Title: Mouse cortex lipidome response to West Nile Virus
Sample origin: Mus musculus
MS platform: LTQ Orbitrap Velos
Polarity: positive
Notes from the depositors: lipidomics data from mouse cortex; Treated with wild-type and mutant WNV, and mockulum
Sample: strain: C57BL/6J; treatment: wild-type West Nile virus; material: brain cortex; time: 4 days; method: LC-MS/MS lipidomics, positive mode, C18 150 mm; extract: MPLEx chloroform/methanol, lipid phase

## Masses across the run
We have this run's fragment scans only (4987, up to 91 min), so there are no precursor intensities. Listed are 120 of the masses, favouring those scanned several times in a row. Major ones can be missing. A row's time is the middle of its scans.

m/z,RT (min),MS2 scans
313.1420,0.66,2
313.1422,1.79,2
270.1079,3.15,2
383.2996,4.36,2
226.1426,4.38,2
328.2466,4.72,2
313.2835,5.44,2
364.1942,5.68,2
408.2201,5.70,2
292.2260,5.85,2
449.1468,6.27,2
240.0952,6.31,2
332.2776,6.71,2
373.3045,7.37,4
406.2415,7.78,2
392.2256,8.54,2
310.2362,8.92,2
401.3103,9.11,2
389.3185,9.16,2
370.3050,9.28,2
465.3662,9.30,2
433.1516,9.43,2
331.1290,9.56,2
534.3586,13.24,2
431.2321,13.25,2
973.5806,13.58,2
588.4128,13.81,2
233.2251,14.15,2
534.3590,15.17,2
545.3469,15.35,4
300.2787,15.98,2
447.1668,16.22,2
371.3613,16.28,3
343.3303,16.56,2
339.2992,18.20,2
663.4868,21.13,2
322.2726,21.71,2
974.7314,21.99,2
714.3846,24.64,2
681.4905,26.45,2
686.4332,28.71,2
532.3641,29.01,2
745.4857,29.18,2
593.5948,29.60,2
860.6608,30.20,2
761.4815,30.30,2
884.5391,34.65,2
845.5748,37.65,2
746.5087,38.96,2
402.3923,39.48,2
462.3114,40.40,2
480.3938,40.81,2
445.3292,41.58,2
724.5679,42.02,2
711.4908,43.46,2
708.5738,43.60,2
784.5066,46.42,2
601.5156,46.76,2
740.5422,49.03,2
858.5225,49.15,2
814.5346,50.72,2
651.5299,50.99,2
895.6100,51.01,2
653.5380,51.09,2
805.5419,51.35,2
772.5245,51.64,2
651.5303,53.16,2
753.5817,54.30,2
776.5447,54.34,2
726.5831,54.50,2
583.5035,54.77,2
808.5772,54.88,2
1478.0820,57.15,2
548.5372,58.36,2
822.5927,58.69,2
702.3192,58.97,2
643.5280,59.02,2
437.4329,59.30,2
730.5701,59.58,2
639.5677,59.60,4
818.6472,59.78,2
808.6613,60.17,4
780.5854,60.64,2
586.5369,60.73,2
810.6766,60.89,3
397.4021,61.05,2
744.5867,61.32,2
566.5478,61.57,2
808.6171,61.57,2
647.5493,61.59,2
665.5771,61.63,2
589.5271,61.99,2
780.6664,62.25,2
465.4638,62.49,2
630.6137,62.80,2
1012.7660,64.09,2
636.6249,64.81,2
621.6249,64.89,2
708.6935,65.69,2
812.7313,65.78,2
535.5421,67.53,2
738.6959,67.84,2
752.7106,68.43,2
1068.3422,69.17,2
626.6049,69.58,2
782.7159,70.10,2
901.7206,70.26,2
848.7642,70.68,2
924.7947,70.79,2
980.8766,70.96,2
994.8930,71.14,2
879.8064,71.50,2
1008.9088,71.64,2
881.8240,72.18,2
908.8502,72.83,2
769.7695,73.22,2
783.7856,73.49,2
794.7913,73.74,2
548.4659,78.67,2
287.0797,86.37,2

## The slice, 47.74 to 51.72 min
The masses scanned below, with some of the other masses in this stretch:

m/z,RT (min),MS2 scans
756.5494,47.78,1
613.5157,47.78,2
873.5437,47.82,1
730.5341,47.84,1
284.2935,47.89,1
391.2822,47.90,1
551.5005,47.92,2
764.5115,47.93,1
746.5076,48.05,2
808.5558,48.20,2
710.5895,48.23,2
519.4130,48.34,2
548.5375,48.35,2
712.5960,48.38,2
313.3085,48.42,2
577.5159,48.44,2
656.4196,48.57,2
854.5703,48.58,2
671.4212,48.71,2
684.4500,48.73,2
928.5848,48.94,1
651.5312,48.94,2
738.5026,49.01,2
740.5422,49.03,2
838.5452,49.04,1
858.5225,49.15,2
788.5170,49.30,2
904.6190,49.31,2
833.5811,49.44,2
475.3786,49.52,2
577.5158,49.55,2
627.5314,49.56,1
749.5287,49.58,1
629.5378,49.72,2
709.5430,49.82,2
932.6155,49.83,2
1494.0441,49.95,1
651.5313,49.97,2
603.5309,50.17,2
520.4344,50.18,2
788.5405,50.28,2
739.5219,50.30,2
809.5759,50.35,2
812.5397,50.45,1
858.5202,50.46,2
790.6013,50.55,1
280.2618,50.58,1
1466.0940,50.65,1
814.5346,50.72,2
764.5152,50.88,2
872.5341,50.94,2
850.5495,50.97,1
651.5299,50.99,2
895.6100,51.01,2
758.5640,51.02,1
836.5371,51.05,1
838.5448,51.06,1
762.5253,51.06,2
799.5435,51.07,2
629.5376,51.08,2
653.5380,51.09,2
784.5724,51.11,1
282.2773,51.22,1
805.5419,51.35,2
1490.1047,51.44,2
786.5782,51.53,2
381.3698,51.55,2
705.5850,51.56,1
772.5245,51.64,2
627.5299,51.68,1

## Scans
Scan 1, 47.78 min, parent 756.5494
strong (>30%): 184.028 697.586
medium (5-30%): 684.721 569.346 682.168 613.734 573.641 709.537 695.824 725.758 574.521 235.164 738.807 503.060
Likely formula C42H78NO8P ([M+H]+, ion C42H79NO8P+). Confidence 0.71.
Fragment ions: 184.028: C8H9O3P+•; 569.346: C30H52NO7P+•

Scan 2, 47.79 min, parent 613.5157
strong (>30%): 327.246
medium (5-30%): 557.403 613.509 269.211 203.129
Best ion formula, uncertain: C40H69O4+. A better scan would help confirm this. Some main peaks are unassigned, so the spectrum may be mixed.

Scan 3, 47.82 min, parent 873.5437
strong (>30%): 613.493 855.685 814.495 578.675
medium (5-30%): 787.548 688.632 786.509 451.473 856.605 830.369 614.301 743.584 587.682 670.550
Tentatively the lipid PI 37:4 (C46H81O13P, [M+H]+). A better scan would help confirm this. Confidence 0.68.
Fragment ions: 613.493: C36H70O5P+; 787.548: C43H80O10P+ (loss of C3H2O3); 814.495: C43H75O12P+•

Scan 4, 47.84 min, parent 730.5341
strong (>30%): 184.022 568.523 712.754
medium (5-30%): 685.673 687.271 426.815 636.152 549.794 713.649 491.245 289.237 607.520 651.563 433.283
Best ion formula, uncertain: C40H77NO8P+. A better scan would help confirm this.

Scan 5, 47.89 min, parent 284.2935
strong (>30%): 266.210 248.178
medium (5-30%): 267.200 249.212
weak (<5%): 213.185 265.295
Best ion formula, uncertain: C18H38NO+. Some main peaks are unassigned, so the spectrum may be mixed.

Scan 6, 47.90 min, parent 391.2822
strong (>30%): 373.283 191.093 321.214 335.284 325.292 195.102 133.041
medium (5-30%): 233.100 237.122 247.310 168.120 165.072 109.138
Best ion formula, uncertain: C24H39O4+. A better scan would help confirm this.

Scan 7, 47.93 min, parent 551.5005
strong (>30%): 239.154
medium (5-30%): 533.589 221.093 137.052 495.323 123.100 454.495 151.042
Best ion formula, uncertain: C35H67O4+. A better scan would help confirm this.

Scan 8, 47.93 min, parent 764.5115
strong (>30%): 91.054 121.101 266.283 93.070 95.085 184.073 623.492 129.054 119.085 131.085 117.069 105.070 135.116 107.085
Best ion formula, uncertain: C43H73NO8P+. The selected precursor is its M+2 isotope peak. Confidence 0.61.

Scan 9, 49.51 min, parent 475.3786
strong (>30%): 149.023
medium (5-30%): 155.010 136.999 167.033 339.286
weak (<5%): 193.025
Best ion formula, uncertain: C30H51O4+. Confidence 0.65. Class: Benzene and substituted derivatives.
Structure candidates for C30H50O4 [M+H]+, most likely first: 2-docosoxycarbonylbenzoic acid, CCCCCCCCCCCCCCCCCCCCCCOC(=O)c1ccccc1C(=O)O 0.14; Diundecyl phthalate, CCCCCCCCCCCOC(=O)c1ccccc1C(=O)OCCCCCCCCCCC 0.12; bis(9-methyldecyl) benzene-1,2-dicarboxylate, CC(C)CCCCCCCCOC(=O)c1ccccc1C(=O)OCCCCCCCCC(C)C 0.05; bis(2-ethylnonyl) benzene-1,2-dicarboxylate, CCCCCCCC(CC)COC(=O)c1ccccc1C(=O)OCC(CC)CCCCCCC 0.03; 2-(20-methylhenicosoxycarbonyl)benzoic acid, CC(C)CCCCCCCCCCCCCCCCCCCOC(=O)c1ccccc1C(=O)O 0.03; something else 0.63
Fragment ions: 149.023: C8H5O3+; 167.033: C8H7O4+

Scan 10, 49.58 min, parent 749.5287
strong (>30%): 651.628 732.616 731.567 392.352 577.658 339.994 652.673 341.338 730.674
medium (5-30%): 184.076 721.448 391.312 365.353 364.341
Best ion formula, uncertain: C40H78O10P+. A better scan would help confirm this. Some main peaks are unassigned, so the spectrum may be mixed.

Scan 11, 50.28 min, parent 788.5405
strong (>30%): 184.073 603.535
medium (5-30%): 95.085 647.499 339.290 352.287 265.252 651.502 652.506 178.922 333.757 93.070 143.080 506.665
Fragments are those of a phosphatidylserine. Mass fits PS 36:2, C42H78NO10P, as [M+H]+.
Fragment ions: 93.070: C7H9+; 95.085: C7H11+; 265.252: C18H33O+; 339.290: C21H39O3+; 603.535: C39H71O4+; 647.499: C36H72O7P+; 652.506: C38H71NO5P+

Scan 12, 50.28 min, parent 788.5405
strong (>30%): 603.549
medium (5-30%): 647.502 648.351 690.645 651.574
Probably PS 36:2, C42H78NO10P, as [M+H]+. Confidence 0.73.

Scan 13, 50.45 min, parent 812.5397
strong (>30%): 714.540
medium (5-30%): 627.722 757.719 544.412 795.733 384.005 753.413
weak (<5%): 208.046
Best ion formula, uncertain: C44H79NO10P+. Confidence 0.61.
Fragment ions: 544.412: C30H59NO5P+; 714.540: C40H77NO7P+ (loss of C4H2O3)

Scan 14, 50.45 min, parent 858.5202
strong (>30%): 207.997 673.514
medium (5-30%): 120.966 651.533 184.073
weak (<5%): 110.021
Likely formula C46H78NO10P ([M+Na]+, ion C46H78NNaO10P+). Confidence 0.98. Class: Glycerophospholipids.
Fragment ions: 110.021: C3H5NNaO2+; 207.997: C3H8NNaO6P+

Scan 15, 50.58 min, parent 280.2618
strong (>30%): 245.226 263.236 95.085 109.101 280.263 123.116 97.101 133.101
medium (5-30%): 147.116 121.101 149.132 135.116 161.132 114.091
Likely formula C18H33NO ([M+H]+, ion C18H34NO+). Confidence 0.86.
Fragment ions: 95.085: C7H11+; 97.101: C7H13+; 109.101: C8H13+; 114.091: C6H12NO+; 121.101: C9H13+; 123.116: C9H15+; 133.101: C10H13+; 135.116: C10H15+; 147.116: C11H15+; 149.132: C11H17+; 245.226: C18H29+ (loss of H2O + NH3); 263.236: C18H31O+ (loss of NH3); 280.263: C18H34NO+ precursor

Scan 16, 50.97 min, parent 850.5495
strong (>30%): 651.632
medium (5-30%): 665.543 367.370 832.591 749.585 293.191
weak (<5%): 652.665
Best ion formula, uncertain: C45H82NNaO10P+. Another ion of the same compound would help confirm this.

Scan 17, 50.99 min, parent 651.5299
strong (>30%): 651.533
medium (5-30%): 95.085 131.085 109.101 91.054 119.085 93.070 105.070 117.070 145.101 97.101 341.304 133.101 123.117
Ion formula C43H71O4+; adduct and structure open. Confidence 0.97. Class: Glycerolipids.
Fragment ions: 91.054: C7H7+; 93.070: C7H9+; 95.085: C7H11+; 97.101: C7H13+; 105.070: C8H9+; 109.101: C8H13+; 117.070: C9H9+; 119.085: C9H11+; 123.117: C9H15+; 131.085: C10H11+; 133.101: C10H13+; 145.101: C11H13+; 341.304: C21H41O3+; 651.533: C43H71O4+ precursor

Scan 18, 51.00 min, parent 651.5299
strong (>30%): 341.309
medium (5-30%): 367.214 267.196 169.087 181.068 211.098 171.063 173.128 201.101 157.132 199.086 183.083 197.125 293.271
Ion formula C43H71O4+; adduct and structure open. A better scan would help confirm this. Some main peaks are unassigned, so the spectrum may be mixed.

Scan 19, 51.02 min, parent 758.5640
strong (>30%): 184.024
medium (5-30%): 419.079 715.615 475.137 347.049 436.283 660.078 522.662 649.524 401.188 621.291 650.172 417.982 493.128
Best ion formula, uncertain: C42H81NO8P+.

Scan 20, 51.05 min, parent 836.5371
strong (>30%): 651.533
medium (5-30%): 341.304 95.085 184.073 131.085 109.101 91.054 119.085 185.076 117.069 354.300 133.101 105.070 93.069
Level 3: PS 40:6 | C46H78NO10P | [M+H]+.
Fragment ions: 91.054: C7H7+; 93.069: C7H9+; 95.085: C7H11+; 105.070: C8H9+; 109.101: C8H13+; 117.069: C9H9+; 119.085: C9H11+; 131.085: C10H11+; 133.101: C10H13+; 341.304: C21H41O3+; 354.300: C21H40NO3+

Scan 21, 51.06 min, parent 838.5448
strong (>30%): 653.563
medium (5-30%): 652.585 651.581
Best ion formula, uncertain: C46H79NO10P+. The selected precursor is its M+2 isotope peak.

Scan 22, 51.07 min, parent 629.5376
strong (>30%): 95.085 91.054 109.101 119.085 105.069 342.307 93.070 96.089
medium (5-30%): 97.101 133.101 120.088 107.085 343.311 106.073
Small ions: 133.101 C10H13+, 119.085 C9H11+, 109.101 C8H13+, 107.085 C8H11+, 105.069 C8H9+, 97.101 C7H13+, 95.085 C7H11+, 93.070 C7H9+, 91.054 C7H7+.

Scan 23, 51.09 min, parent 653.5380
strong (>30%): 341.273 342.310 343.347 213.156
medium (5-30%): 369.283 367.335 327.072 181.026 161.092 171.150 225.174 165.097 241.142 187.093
Best ion formula, uncertain: C43H71O4+. The selected precursor is its M+2 isotope peak.

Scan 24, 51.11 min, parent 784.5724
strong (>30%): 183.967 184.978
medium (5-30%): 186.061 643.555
Best ion formula, uncertain: C44H81NO8P+. The selected precursor is its M+2 isotope peak.

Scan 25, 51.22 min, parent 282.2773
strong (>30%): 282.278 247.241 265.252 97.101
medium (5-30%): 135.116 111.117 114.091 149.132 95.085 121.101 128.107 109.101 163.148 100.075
Tentatively the lipid FA 18:1 amide (C18H35NO, [M+H]+). Confidence 0.53.
Fragment ions: 95.085: C7H11+; 97.101: C7H13+; 100.075: C5H10NO+; 109.101: C8H13+; 111.117: C8H15+; 114.091: C6H12NO+; 121.101: C9H13+; 128.107: C7H14NO+; 135.116: C10H15+; 149.132: C11H17+; 247.241: C18H31+ (loss of H2O + NH3); 265.252: C18H33O+ (loss of NH3); 282.278: C18H36NO+ precursor

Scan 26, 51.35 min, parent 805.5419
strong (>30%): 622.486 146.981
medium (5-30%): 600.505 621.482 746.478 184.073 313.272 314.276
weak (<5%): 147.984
Formula C43H79N2O8P ([M+Na]+), rings plus double bonds: 6. No structure assigned.
Fragment ions: 146.981: C2H5NaO4P+; 313.272: C19H37O3+

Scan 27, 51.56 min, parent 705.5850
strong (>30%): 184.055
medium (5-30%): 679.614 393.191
Best ion formula, uncertain: C39H82N2O6P+. A better scan would help confirm this.

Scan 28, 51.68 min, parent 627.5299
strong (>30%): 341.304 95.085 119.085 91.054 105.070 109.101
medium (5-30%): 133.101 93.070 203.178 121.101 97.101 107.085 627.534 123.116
Best ion formula, uncertain: C41H71O4+.
Fragment ions: 91.054: C7H7+; 93.070: C7H9+; 95.085: C7H11+; 97.101: C7H13+; 105.070: C8H9+; 107.085: C8H11+; 109.101: C8H13+; 119.085: C9H11+; 121.101: C9H13+; 123.116: C9H15+; 133.101: C10H13+; 203.178: C15H23+; 341.304: C21H41O3+; 627.534: C41H71O4+ precursor

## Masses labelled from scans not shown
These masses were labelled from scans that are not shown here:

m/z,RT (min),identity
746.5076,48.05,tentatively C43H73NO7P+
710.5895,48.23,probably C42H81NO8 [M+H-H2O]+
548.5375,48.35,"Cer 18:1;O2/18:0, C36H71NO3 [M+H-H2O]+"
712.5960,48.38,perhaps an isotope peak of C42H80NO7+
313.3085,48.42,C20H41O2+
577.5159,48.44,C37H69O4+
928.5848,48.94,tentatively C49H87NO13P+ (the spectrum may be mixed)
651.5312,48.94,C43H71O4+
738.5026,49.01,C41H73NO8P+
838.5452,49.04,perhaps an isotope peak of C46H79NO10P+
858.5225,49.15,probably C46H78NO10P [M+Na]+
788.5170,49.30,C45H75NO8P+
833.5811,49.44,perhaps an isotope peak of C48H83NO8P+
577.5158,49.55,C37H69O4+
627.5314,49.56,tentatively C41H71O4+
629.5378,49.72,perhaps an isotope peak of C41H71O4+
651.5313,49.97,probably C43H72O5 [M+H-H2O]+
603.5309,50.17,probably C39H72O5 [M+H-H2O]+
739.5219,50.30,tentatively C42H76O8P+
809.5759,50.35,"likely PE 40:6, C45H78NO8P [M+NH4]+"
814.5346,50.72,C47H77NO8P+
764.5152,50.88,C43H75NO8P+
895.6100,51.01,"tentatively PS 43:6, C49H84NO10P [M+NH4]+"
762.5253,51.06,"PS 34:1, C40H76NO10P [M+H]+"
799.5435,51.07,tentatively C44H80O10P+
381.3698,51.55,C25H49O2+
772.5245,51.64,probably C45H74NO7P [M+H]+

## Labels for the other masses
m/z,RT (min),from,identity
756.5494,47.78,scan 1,probably C42H78NO8P [M+H]+
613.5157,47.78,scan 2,tentatively C40H69O4+ (the spectrum may be mixed)
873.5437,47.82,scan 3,"tentatively PI 37:4, C46H81O13P [M+H]+"
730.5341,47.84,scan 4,tentatively C40H77NO8P+
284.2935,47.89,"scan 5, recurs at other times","tentatively C18H38NO+ (the spectrum may be mixed) (perhaps background, or a peak's tail)"
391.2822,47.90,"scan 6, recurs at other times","tentatively C24H39O4+ (perhaps background, or a peak's tail)"
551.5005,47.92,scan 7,tentatively C35H67O4+
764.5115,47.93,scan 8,perhaps an isotope peak of C43H73NO8P+
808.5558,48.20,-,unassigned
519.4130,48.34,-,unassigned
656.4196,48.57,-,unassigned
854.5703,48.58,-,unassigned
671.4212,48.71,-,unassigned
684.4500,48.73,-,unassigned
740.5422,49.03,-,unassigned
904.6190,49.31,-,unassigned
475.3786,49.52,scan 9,tentatively C30H51O4+
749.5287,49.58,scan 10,tentatively C40H78O10P+ (the spectrum may be mixed)
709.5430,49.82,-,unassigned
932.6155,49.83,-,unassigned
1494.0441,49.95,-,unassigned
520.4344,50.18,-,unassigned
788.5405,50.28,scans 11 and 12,"PS 36:2, C42H78NO10P [M+H]+"
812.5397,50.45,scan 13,tentatively C44H79NO10P+
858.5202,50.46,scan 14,probably C46H78NO10P [M+Na]+
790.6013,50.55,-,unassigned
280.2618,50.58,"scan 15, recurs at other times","probably C18H33NO [M+H]+ (perhaps background, or a peak's tail)"
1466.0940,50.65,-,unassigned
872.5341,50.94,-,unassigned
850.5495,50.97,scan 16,tentatively C45H82NNaO10P+
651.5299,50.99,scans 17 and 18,C43H71O4+
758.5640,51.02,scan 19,tentatively C42H81NO8P+
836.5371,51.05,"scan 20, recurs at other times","PS 40:6, C46H78NO10P [M+H]+ (perhaps background, or a peak's tail)"
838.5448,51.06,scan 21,perhaps an isotope peak of C46H79NO10P+
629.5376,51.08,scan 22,unassigned
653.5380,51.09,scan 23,perhaps an isotope peak of C43H71O4+
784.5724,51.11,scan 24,perhaps an isotope peak of C44H81NO8P+
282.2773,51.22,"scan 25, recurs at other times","tentatively FA 18:1 amide, C18H35NO [M+H]+, usually a lab contaminant (perhaps background, or a peak's tail)"
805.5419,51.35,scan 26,probably C43H79N2O8P [M+Na]+
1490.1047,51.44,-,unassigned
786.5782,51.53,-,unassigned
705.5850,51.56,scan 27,tentatively C39H82N2O6P+
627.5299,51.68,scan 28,tentatively C41H71O4+